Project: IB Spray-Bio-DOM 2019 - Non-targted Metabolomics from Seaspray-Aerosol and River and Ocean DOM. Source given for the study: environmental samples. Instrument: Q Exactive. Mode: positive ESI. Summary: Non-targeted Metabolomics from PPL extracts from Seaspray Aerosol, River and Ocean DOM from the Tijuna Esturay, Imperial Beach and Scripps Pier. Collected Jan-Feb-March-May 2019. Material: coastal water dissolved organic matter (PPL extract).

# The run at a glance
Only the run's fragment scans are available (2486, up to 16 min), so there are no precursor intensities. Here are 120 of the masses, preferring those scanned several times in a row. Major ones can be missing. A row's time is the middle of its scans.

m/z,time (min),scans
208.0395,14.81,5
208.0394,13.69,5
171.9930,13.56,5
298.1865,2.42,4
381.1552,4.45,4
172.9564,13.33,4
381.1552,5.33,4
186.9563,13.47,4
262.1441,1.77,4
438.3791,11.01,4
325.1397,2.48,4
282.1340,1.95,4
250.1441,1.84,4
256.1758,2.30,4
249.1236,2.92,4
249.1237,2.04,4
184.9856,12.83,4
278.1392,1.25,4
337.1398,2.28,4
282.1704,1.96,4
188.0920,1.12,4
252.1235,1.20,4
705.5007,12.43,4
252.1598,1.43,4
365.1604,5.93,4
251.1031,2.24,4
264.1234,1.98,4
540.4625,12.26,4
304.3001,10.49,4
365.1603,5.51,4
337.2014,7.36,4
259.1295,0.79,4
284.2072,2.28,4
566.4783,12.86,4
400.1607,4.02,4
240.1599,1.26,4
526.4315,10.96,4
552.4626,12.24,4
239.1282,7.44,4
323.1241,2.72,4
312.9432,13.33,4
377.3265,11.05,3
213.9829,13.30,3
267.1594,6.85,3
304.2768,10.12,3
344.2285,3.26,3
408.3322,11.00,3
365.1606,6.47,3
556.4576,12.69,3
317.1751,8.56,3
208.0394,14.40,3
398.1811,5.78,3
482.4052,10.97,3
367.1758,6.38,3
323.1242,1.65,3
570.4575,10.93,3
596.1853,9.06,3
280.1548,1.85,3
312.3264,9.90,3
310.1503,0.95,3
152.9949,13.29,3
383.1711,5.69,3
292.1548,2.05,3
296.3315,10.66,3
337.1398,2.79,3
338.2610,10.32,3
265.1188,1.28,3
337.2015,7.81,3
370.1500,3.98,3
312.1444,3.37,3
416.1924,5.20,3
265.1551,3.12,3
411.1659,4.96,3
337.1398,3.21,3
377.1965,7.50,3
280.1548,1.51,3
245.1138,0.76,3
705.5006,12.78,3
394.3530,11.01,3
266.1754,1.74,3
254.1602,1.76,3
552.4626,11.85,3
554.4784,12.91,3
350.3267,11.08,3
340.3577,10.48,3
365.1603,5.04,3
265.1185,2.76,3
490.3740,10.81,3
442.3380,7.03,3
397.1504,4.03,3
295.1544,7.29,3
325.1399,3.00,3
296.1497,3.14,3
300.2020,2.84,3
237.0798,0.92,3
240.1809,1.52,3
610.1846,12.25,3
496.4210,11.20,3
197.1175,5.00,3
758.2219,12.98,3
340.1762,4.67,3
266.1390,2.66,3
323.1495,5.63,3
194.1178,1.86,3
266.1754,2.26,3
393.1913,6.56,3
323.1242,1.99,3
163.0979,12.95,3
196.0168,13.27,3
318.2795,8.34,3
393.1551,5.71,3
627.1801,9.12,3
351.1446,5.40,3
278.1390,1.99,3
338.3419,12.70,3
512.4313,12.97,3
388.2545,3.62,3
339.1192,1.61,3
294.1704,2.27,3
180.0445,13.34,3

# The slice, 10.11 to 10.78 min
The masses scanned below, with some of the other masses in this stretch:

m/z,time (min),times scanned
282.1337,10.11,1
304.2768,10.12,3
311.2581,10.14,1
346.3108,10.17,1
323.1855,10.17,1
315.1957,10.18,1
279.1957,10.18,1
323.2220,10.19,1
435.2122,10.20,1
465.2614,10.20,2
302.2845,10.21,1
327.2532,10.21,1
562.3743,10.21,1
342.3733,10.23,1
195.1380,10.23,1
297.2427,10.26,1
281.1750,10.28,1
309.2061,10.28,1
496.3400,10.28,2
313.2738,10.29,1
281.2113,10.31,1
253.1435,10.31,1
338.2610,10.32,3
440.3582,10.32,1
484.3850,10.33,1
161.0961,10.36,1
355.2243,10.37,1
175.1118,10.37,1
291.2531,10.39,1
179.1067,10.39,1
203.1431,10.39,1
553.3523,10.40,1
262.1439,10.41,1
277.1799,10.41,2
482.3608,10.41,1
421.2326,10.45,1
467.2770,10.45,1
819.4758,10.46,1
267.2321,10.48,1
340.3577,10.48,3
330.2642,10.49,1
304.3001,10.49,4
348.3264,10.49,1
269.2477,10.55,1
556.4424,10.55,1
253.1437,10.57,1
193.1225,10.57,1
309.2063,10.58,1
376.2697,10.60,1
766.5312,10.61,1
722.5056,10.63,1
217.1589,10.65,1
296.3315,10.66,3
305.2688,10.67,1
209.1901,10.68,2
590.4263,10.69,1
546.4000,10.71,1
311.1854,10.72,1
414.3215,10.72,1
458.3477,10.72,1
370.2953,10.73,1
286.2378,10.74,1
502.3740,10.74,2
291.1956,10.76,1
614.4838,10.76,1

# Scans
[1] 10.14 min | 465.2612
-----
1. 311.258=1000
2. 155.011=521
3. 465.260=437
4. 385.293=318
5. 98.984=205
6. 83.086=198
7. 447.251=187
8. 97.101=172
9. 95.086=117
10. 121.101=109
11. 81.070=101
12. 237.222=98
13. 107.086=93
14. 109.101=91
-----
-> Tentatively the lipid LPG 16:1 (C22H43O9P, [M+H-H2O]+). (p = 0.51).
Peak assignments: 81.070 C6H9+ | 83.086 C6H11+ | 95.086 C7H11+ | 97.101 C7H13+ | 98.984 H4O4P+ | 107.086 C8H11+ | 109.101 C8H13+ | 121.101 C9H13+ | 155.011 C3H8O5P+ | 237.222 C16H29O+ | 311.258 C19H35O3+ | 447.251 C22H40O7P+ (loss of H2O) | 465.260 C22H42O8P+ (precursor)

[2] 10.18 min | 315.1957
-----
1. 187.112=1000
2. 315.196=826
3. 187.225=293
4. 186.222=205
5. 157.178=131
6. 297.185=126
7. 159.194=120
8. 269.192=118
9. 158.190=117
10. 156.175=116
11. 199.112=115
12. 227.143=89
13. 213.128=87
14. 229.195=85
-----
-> Tentatively CC(C)c1ccc2c(c1)C(=O)CC1C(C)(C(=O)O)CCCC21C or a related isomer (C20H26O3, [M+H]+). (p = 0.55). Class: Prenol lipids.
Peak assignments: 187.112 C13H15O+ | 199.112 C14H15O+ | 213.128 C15H17O+ | 227.143 C16H19O+ (loss of C4H8O2) | 229.195 C17H25+ (loss of C3H2O3) | 297.185 C20H25O2+ (loss of H2O) | 315.196 C20H27O3+ (precursor)
Structure candidates for C20H26O3 [M+H]+, most likely first: CC(C)c1ccc2c(c1)C(=O)CC1C(C)(C(=O)O)CCCC21C: 0.45 | CC(C)c1ccc2c(c1)C(=O)CC1C(C)(OC=O)CCCC21C: 0.08 | 12-Oxograndiflorenic acid, C=C1CC23CCC4C(C)(C(=O)O)CCCC4(C)C2=CC(=O)C1C3: 0.06 | CC(C)c1ccc2c(c1)CC(=O)C1C(C)(C(=O)O)CCCC21C: 0.05 | CC(C)c1ccc2c(c1)C(=O)CC1(C)C(C(=O)O)CCCC21C: 0.04 | none of these: 0.32

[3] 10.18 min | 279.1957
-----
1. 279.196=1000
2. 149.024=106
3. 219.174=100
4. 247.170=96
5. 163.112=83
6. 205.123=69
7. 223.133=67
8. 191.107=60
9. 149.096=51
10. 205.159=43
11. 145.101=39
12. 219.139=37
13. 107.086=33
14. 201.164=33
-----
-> Composition C17H27O3+; not identified further. (p = 1.00).
Peak assignments: 107.086 C8H11+ | 145.101 C11H13+ | 149.096 C10H13O+ | 163.112 C11H15O+ | 191.107 C12H15O2+ (loss of C5H12O) | 201.164 C15H21+ (loss of C2H6O3) | 205.123 C13H17O2+ (loss of C4H10O) | 205.159 C14H21O+ (loss of C3H6O2) | 219.174 C15H23O+ (loss of C2H4O2) | 223.133 C13H19O3+ (loss of C4H8) | 247.170 C16H23O2+ (loss of CH4O) | 279.196 C17H27O3+ (precursor)

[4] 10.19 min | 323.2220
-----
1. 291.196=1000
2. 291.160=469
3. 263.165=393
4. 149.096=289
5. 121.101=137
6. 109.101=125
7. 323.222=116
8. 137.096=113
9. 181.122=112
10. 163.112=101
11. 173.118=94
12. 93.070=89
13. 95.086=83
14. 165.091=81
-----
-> Tentatively the lipid FA 18:4;O2 methyl ester (C19H30O4, [M+H]+). (p = 0.55).
Peak assignments: 93.070 C7H9+ | 95.086 C7H11+ | 109.101 C8H13+ | 121.101 C9H13+ | 137.096 C9H13O+ | 149.096 C10H13O+ | 163.112 C11H15O+ | 165.091 C10H13O2+ | 173.118 C9H17O3+ | 181.122 C11H17O2+ | 263.165 C16H23O3+ (loss of C3H8O) | 291.196 C18H27O3+ (loss of CH4O) | 323.222 C19H31O4+ (precursor)

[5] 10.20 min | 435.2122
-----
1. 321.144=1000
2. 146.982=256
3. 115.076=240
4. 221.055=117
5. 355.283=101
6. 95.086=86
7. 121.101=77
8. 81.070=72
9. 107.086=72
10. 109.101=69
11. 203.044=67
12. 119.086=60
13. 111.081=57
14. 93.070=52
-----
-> Fragments with one fitting formula: 121.101 C9H13+, 119.086 C9H11+, 115.076 C6H11O2+, 111.081 C7H11O+, 109.101 C8H13+, 107.086 C8H11+, 95.086 C7H11+, 93.070 C7H9+, 81.070 C6H9+. Tentative formulas, best first: C18H37NaO8P+ 0.21. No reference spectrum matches.

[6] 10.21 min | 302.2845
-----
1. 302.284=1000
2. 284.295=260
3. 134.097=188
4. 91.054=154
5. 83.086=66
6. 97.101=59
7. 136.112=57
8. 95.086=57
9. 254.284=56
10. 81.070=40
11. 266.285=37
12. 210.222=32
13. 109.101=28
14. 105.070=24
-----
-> C21H36N+; most likely C21H36N as [M]+. No structure assigned. (p = 0.88).
Peak assignments: 81.070 C6H9+ | 83.086 C6H11+ | 91.054 C7H7+ | 95.086 C7H11+ | 97.101 C7H13+ | 105.070 C8H9+ | 109.101 C8H13+ | 134.097 C9H12N+ | 136.112 C9H14N+ | 210.222 C14H28N+ (loss of C7H8) | 302.284 C21H36N+ (precursor)
Structure candidates for C21H36N [M]+, most likely first: CCCCCCCCCC=CC[N+](C)(C)Cc1ccccc1 (in silico): 0.21 | none of these: 0.79

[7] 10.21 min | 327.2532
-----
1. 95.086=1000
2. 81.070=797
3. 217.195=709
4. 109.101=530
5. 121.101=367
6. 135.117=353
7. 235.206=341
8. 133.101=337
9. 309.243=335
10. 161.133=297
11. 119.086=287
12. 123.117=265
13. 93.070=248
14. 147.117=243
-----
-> Tentatively the lipid MG 16:2 (C19H34O4, [M+H]+). (p = 0.68).
Peak assignments: 81.070 C6H9+ | 93.070 C7H9+ | 95.086 C7H11+ | 109.101 C8H13+ | 119.086 C9H11+ | 121.101 C9H13+ | 123.117 C9H15+ | 133.101 C10H13+ | 135.117 C10H15+ | 147.117 C11H15+ | 161.133 C12H17+ | 217.195 C16H25+ | 235.206 C16H27O+ (loss of C3H8O3) | 309.243 C19H33O3+ (loss of H2O)

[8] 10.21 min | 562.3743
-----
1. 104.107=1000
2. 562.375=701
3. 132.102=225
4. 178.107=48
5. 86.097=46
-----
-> Tentatively LDGCC 22:6, CCC=CCC=CCC=CCC=CCC=CCC=CCCC(=O)OCC(O)COC(OCC[N+](C)(C)C)C(=O)[O-] or a related isomer (C32H51NO7, [M+H]+). (p = 0.65).
Peak assignments: 86.097 C5H12N+ | 104.107 C5H14NO+ | 132.102 C6H14NO2+ | 178.107 C7H16NO4+ | 562.375 C32H52NO7+ (precursor)

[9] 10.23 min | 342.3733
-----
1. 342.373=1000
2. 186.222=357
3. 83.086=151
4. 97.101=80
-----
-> Composition C22H48NO+; not identified further. (p = 1.00).
Peak assignments: 83.086 C6H11+ | 97.101 C7H13+ | 186.222 C12H28N+ | 342.373 C22H48NO+ (precursor)
Structure candidates for C22H48NO [M]+, most likely first: CCCCCCCCCC[N+](C)(C)CCCCCCCCCCO (in silico): 0.13 | decyl-(2-hydroxydecyl)-dimethylazanium, CCCCCCCCCC[N+](C)(C)CC(O)CCCCCCCC: 0.08 | none of these: 0.79

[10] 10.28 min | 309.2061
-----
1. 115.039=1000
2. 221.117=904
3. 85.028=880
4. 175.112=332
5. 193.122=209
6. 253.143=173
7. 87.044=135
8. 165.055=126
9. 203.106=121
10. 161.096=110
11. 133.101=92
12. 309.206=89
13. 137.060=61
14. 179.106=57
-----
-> C18H29O4+; most likely C18H28O4 as [M+H]+. No structure assigned. (p = 0.84).
Peak assignments: 85.028 C4H5O2+ | 87.044 C4H7O2+ | 115.039 C5H7O3+ | 133.101 C10H13+ | 137.060 C8H9O2+ | 161.096 C11H13O+ | 165.055 C9H9O3+ | 175.112 C12H15O+ | 179.106 C11H15O2+ | 193.122 C12H17O2+ | 221.117 C13H17O3+ (loss of C5H12O) | 253.143 C14H21O4+ (loss of C4H8) | 309.206 C18H29O4+ (precursor)

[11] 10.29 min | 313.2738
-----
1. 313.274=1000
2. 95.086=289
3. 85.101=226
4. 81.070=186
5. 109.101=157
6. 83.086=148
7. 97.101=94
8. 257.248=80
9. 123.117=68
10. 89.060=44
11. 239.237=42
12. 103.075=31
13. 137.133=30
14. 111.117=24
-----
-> Probably MG 16:0, C19H38O4, as [M+H-H2O]+. (p = 0.71).
Peak assignments: 81.070 C6H9+ | 83.086 C6H11+ | 85.101 C6H13+ | 95.086 C7H11+ | 97.101 C7H13+ | 103.075 C5H11O2+ | 109.101 C8H13+ | 111.117 C8H15+ | 123.117 C9H15+ | 137.133 C10H17+ | 239.237 C16H31O+ (loss of C3H6O2) | 257.248 C16H33O2+ (loss of C3H4O) | 313.274 C19H37O3+ (precursor)

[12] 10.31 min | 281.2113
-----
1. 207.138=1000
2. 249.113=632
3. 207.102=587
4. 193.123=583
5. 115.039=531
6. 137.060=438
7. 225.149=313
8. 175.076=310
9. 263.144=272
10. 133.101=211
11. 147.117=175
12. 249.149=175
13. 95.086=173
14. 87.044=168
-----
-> Best ion formula, uncertain: C17H29O3+. (p = 0.84).
Peak assignments: 87.044 C4H7O2+ | 95.086 C7H11+ | 115.039 C5H7O3+ | 133.101 C10H13+ | 137.060 C8H9O2+ | 147.117 C11H15+ | 193.123 C12H17O2+ (loss of C5H12O) | 207.138 C13H19O2+ (loss of C4H10O) | 225.149 C13H21O3+ (loss of C4H8)

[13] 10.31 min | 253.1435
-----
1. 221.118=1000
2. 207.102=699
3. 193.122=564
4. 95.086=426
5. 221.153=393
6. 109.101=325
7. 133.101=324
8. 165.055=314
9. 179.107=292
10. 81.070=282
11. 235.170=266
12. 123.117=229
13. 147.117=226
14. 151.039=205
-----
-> C14H21O4+; most likely C14H20O4 as [M+H]+. No structure assigned. (p = 0.77).
Peak assignments: 81.070 C6H9+ | 95.086 C7H11+ | 109.101 C8H13+ | 123.117 C9H15+ | 133.101 C10H13+ | 147.117 C11H15+ | 151.039 C8H7O3+ | 165.055 C9H9O3+ (loss of C5H12O) | 179.107 C11H15O2+ (loss of C3H6O2) | 193.122 C12H17O2+ (loss of C2H4O2) | 207.102 C12H15O3+ (loss of C2H6O) | 221.118 C13H17O3+ (loss of CH4O)

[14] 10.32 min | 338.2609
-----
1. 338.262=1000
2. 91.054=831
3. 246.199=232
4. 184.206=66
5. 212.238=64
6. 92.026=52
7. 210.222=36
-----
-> C21H37ClN+; most likely C21H37ClN as [M]+. No structure assigned. (p = 0.88). Class: Benzene and substituted derivatives.
Peak assignments: 91.054 C7H7+ | 92.026 C3H7ClN+ | 184.206 C12H26N+ | 210.222 C14H28N+ | 212.238 C14H30N+ | 246.199 C14H29ClN+ (loss of C7H8) | 338.262 C21H37ClN+ (precursor)
Structure candidates for C21H37ClN [M]+, most likely first: benzyl-(chloromethyl)-dodecyl-methylazanium, CCCCCCCCCCCC[N+](C)(CCl)Cc1ccccc1: 0.11 | none of these: 0.89

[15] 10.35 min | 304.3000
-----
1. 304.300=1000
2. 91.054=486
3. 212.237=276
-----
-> Benzododecinium, CCCCCCCCCCCC[N+](C)(C)Cc1ccccc1 or a close isomer (C21H38N, [M]+). (p = 0.97). Class: Benzene and substituted derivatives.
Peak assignments: 91.054 C7H7+ | 212.237 C14H30N+ (loss of C7H8) | 304.300 C21H38N+ (precursor)

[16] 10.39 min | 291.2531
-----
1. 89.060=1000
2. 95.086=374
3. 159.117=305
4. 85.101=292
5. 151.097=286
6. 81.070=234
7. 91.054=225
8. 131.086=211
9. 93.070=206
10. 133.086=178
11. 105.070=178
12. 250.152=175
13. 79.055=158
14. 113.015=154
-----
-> Tentatively 2-[2-(2-decoxyethoxy)ethoxy]ethanol, CCCCCCCCCCOCCOCCOCCO or a related isomer (C16H34O4, [M+H]+). (p = 0.50). Class: Organooxygen compounds.
Peak assignments: 79.055 C6H7+ | 81.070 C6H9+ | 85.101 C6H13+ | 91.054 C7H7+ | 93.070 C7H9+ | 95.086 C7H11+ | 105.070 C8H9+ | 151.097 C6H15O4+
Structure candidates for C16H34O4 [M+H]+, most likely first: 2-[2-(2-decoxyethoxy)ethoxy]ethanol, CCCCCCCCCCOCCOCCOCCO: 0.19 | none of these: 0.81

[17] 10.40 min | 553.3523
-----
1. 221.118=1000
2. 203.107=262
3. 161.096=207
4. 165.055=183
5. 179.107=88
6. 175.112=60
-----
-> Best ion formula, uncertain: C34H49O6+. A better scan would help confirm this. (p = 0.79).
Peak assignments: 161.096 C11H13O+ | 165.055 C9H9O3+ | 175.112 C12H15O+ | 179.107 C11H15O2+ | 203.107 C13H15O2+ | 221.118 C13H17O3+

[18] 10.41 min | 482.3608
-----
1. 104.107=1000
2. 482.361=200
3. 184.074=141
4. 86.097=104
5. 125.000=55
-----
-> Probably LPC O-16:0, C24H52NO6P, as [M+H]+. (p = 0.84).
Peak assignments: 86.097 C5H12N+ | 104.107 C5H14NO+ | 125.000 C2H6O4P+ | 184.074 C5H15NO4P+ | 482.361 C24H53NO6P+ (precursor)

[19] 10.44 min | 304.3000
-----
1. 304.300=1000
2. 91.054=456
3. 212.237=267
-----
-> Benzododecinium, CCCCCCCCCCCC[N+](C)(C)Cc1ccccc1 or a close isomer (C21H38N, [M]+). (p = 0.97). Class: Benzene and substituted derivatives.
Peak assignments: 91.054 C7H7+ | 212.237 C14H30N+ (loss of C7H8) | 304.300 C21H38N+ (precursor)

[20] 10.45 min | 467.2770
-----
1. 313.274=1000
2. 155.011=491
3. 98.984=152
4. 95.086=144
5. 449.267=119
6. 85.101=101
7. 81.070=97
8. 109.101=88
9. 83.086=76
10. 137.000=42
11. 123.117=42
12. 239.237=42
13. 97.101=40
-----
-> Best ion formula, uncertain: C22H44O8P+. (p = 0.68).
Peak assignments: 81.070 C6H9+ | 83.086 C6H11+ | 85.101 C6H13+ | 95.086 C7H11+ | 98.984 H4O4P+ | 109.101 C8H13+ | 123.117 C9H15+ | 137.000 C3H6O4P+ | 155.011 C3H8O5P+ | 239.237 C16H31O+ | 313.274 C19H37O3+ | 449.267 C22H42O7P+ (loss of H2O)

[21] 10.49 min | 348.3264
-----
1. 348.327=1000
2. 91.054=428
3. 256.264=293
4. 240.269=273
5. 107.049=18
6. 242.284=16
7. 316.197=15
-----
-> C23H42NO+; most likely C23H42NO as [M]+. No structure assigned. (p = 0.88). Class: Benzene and substituted derivatives.
Peak assignments: 91.054 C7H7+ | 107.049 C7H7O+ | 240.269 C16H34N+ | 256.264 C16H34NO+ (loss of C7H8) | 348.327 C23H42NO+ (precursor)
Structure candidates for C23H42NO [M]+, most likely first: CCCCCCCCCCCCC(O)C[N+](C)(C)Cc1ccccc1 (in silico): 0.16 | none of these: 0.84

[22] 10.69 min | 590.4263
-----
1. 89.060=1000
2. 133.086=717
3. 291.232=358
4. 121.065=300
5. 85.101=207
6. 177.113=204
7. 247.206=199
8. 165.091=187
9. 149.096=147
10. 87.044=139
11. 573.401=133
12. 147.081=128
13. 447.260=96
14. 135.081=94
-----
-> Tentatively CCCCCCCCCc1ccc(OCCOCCOCCOCCOCCOCCOCCOCCO)cc1 or a related isomer (C31H56O9, [M+NH4]+). (p = 0.52). Class: Phenol ethers.
Peak assignments: 85.101 C6H13+ | 87.044 C4H7O2+ | 121.065 C8H9O+ | 135.081 C9H11O+ | 147.081 C10H11O+ | 149.096 C10H13O+ | 165.091 C10H13O2+ | 247.206 C17H27O+ | 291.232 C19H31O2+ | 447.260 C22H39O9+ | 573.401 C31H57O9+ (loss of NH3)
Structure candidates for C31H56O9 [M+NH4]+, most likely first: CCCCCCCCCc1ccc(OCCOCCOCCOCCOCCOCCOCCOCCO)cc1: 0.30 | CCCCCCC(C)(C)c1ccc(OCCOCCOCCOCCOCCOCCOCCOCCO)cc1: 0.20 | none of these: 0.50

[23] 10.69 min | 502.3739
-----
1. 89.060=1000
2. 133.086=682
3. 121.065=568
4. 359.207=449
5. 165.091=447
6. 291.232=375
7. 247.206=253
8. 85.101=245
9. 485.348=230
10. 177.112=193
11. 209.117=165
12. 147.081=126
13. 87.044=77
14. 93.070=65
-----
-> C27H52NO7+; most likely C27H48O7 as [M+NH4]+. No structure assigned. (p = 1.00).
Peak assignments: 85.101 C6H13+ | 87.044 C4H7O2+ | 93.070 C7H9+ | 121.065 C8H9O+ | 147.081 C10H11O+ | 165.091 C10H13O2+ | 209.117 C12H17O3+ | 247.206 C17H27O+ | 359.207 C18H31O7+ | 485.348 C27H49O7+ (loss of NH3)
Structure candidates for C27H48O7 [M+NH4]+, most likely first: CCCCCCC(C)(C)c1ccc(OCCOCCOCCOCCOCCOCCO)cc1: 0.21 | CCCCCCCCCc1ccc(OCCOCCOCCOCCOCCOCCO)cc1: 0.14 | none of these: 0.65

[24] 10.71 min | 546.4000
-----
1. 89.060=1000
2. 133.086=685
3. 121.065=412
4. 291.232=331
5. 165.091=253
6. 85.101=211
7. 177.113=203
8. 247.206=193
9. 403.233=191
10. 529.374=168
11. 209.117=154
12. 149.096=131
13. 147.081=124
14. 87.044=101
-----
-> Tentatively CCCCCCCCCc1ccc(OCCOCCOCCOCCOCCOCCOCCO)cc1 or a related isomer (C29H52O8, [M+NH4]+). (p = 0.52). Class: Benzene and substituted derivatives.
Peak assignments: 85.101 C6H13+ | 87.044 C4H7O2+ | 121.065 C8H9O+ | 147.081 C10H11O+ | 149.096 C10H13O+ | 165.091 C10H13O2+ | 209.117 C12H17O3+ | 247.206 C17H27O+ | 291.232 C19H31O2+ | 403.233 C20H35O8+ | 529.374 C29H53O8+ (loss of NH3)
Structure candidates for C29H52O8 [M+NH4]+, most likely first: CCCCCCCCCc1ccc(OCCOCCOCCOCCOCCOCCOCCO)cc1: 0.22 | CCCCCCC(C)(C)c1ccc(OCCOCCOCCOCCOCCOCCOCCO)cc1: 0.18 | none of these: 0.60

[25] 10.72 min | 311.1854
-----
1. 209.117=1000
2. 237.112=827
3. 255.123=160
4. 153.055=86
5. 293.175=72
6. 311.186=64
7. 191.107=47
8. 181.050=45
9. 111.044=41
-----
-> C17H27O5+; most likely C17H26O5 as [M+H]+. No structure assigned. (p = 0.83).
Peak assignments: 111.044 C6H7O2+ | 153.055 C8H9O3+ | 181.050 C9H9O4+ | 191.107 C12H15O2+ | 209.117 C12H17O3+ | 237.112 C13H17O4+ (loss of C4H10O) | 255.123 C13H19O5+ (loss of C4H8) | 293.175 C17H25O4+ (loss of H2O) | 311.186 C17H27O5+ (precursor)

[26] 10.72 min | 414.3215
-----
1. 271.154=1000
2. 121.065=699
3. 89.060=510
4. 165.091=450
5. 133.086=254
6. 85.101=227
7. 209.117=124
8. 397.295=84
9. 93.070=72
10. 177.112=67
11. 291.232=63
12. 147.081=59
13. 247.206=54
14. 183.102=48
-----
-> C23H44NO5+; most likely C23H40O5 as [M+NH4]+. No structure assigned. (p = 1.00).
Peak assignments: 85.101 C6H13+ | 93.070 C7H9+ | 121.065 C8H9O+ | 147.081 C10H11O+ | 165.091 C10H13O2+ | 183.102 C10H15O3+ | 209.117 C12H17O3+ | 271.154 C14H23O5+ | 397.295 C23H41O5+ (loss of NH3)

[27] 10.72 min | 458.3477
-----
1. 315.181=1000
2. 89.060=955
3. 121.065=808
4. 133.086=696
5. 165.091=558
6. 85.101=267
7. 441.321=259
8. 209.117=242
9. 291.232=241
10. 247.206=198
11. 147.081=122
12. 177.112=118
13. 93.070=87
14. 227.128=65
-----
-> C25H48NO6+; most likely C25H44O6 as [M+NH4]+. No structure assigned. (p = 1.00). Class: Benzene and substituted derivatives.
Peak assignments: 85.101 C6H13+ | 93.070 C7H9+ | 121.065 C8H9O+ | 147.081 C10H11O+ | 165.091 C10H13O2+ | 209.117 C12H17O3+ | 227.128 C12H19O4+ | 247.206 C17H27O+ | 315.181 C16H27O6+ | 441.321 C25H45O6+ (loss of NH3)
Structure candidates for C25H44O6 [M+NH4]+, most likely first: CCCCCCC(C)(C)c1ccc(OCCOCCOCCOCCOCCO)cc1: 0.28 | CCCCCCCCCc1ccc(OCCOCCOCCOCCOCCO)cc1: 0.14 | none of these: 0.58

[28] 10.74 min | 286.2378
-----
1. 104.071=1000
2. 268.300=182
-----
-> C16H32NO3+; most likely C16H31NO3 as [M+H]+. No structure assigned. (p = 0.75).
Peak assignments: 104.071 C4H10NO2+

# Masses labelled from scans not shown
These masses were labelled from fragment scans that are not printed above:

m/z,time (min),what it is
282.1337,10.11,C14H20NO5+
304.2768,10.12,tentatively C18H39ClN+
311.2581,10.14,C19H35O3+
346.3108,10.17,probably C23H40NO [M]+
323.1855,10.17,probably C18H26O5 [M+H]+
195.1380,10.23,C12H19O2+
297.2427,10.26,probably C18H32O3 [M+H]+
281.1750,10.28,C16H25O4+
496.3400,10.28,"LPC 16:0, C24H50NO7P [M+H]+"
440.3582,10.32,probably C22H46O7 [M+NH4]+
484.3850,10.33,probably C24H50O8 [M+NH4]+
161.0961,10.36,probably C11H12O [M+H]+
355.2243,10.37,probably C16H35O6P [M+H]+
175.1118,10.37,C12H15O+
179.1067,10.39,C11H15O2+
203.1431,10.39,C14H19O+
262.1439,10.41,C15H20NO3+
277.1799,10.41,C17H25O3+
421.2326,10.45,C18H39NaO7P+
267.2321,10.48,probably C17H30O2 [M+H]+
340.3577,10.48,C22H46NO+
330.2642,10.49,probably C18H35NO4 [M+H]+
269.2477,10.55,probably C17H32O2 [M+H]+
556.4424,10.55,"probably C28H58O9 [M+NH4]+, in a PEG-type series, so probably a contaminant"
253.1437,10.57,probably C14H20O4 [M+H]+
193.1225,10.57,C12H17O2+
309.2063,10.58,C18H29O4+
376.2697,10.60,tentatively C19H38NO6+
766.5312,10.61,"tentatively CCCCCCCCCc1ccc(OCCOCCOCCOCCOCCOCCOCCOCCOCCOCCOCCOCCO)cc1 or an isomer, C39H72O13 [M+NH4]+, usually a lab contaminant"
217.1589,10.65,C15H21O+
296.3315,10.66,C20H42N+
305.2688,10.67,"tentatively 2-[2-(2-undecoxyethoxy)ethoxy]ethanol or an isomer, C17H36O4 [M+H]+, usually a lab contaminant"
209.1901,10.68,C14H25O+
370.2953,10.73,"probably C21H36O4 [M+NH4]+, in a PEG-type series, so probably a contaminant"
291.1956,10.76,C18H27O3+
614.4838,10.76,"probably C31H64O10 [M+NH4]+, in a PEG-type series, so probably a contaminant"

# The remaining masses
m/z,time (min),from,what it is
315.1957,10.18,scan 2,"tentatively CC(C)c1ccc2c(c1)C(=O)CC1C(C)(C(=O)O)CCCC21C or an isomer, C20H26O3 [M+H]+"
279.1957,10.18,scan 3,C17H27O3+
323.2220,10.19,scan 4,"tentatively FA 18:4;O2 methyl ester, C19H30O4 [M+H]+"
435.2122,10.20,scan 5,no label
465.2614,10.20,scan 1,"tentatively LPG 16:1, C22H43O9P [M+H-H2O]+"
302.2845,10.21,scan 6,probably C21H36N [M]+
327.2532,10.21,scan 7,"tentatively MG 16:2, C19H34O4 [M+H]+"
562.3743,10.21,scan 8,"tentatively LDGCC 22:6 or an isomer, C32H51NO7 [M+H]+"
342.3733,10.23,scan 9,C22H48NO+
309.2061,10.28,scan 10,probably C18H28O4 [M+H]+
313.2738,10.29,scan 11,"likely MG 16:0, C19H38O4 [M+H-H2O]+"
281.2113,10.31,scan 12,tentatively C17H29O3+
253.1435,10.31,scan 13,probably C14H20O4 [M+H]+
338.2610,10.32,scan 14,probably C21H37ClN [M]+
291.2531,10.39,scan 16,"tentatively 2-[2-(2-decoxyethoxy)ethoxy]ethanol or an isomer, C16H34O4 [M+H]+, usually a lab contaminant"
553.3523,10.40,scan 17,tentatively C34H49O6+
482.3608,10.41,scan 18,"likely LPC O-16:0, C24H52NO6P [M+H]+"
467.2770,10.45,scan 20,tentatively C22H44O8P+
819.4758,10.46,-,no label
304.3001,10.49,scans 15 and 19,"Benzododecinium or an isomer, C21H38N [M]+, usually a lab contaminant"
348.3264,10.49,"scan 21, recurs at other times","probably C23H42NO [M]+ (perhaps background, or a peak's tail)"
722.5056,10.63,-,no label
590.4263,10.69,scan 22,"tentatively CCCCCCCCCc1ccc(OCCOCCOCCOCCOCCOCCOCCOCCO)cc1 or an isomer, C31H56O9 [M+NH4]+, usually a lab contaminant"
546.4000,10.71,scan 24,"tentatively CCCCCCCCCc1ccc(OCCOCCOCCOCCOCCOCCOCCO)cc1 or an isomer, C29H52O8 [M+NH4]+, usually a lab contaminant"
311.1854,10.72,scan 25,probably C17H26O5 [M+H]+
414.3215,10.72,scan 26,"probably C23H40O5 [M+NH4]+, in a PEG-type series, so probably a contaminant"
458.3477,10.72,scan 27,"probably C25H44O6 [M+NH4]+, in a PEG-type series, so probably a contaminant"
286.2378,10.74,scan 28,probably C16H31NO3 [M+H]+
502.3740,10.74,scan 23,"probably C27H48O7 [M+NH4]+, in a PEG-type series, so probably a contaminant"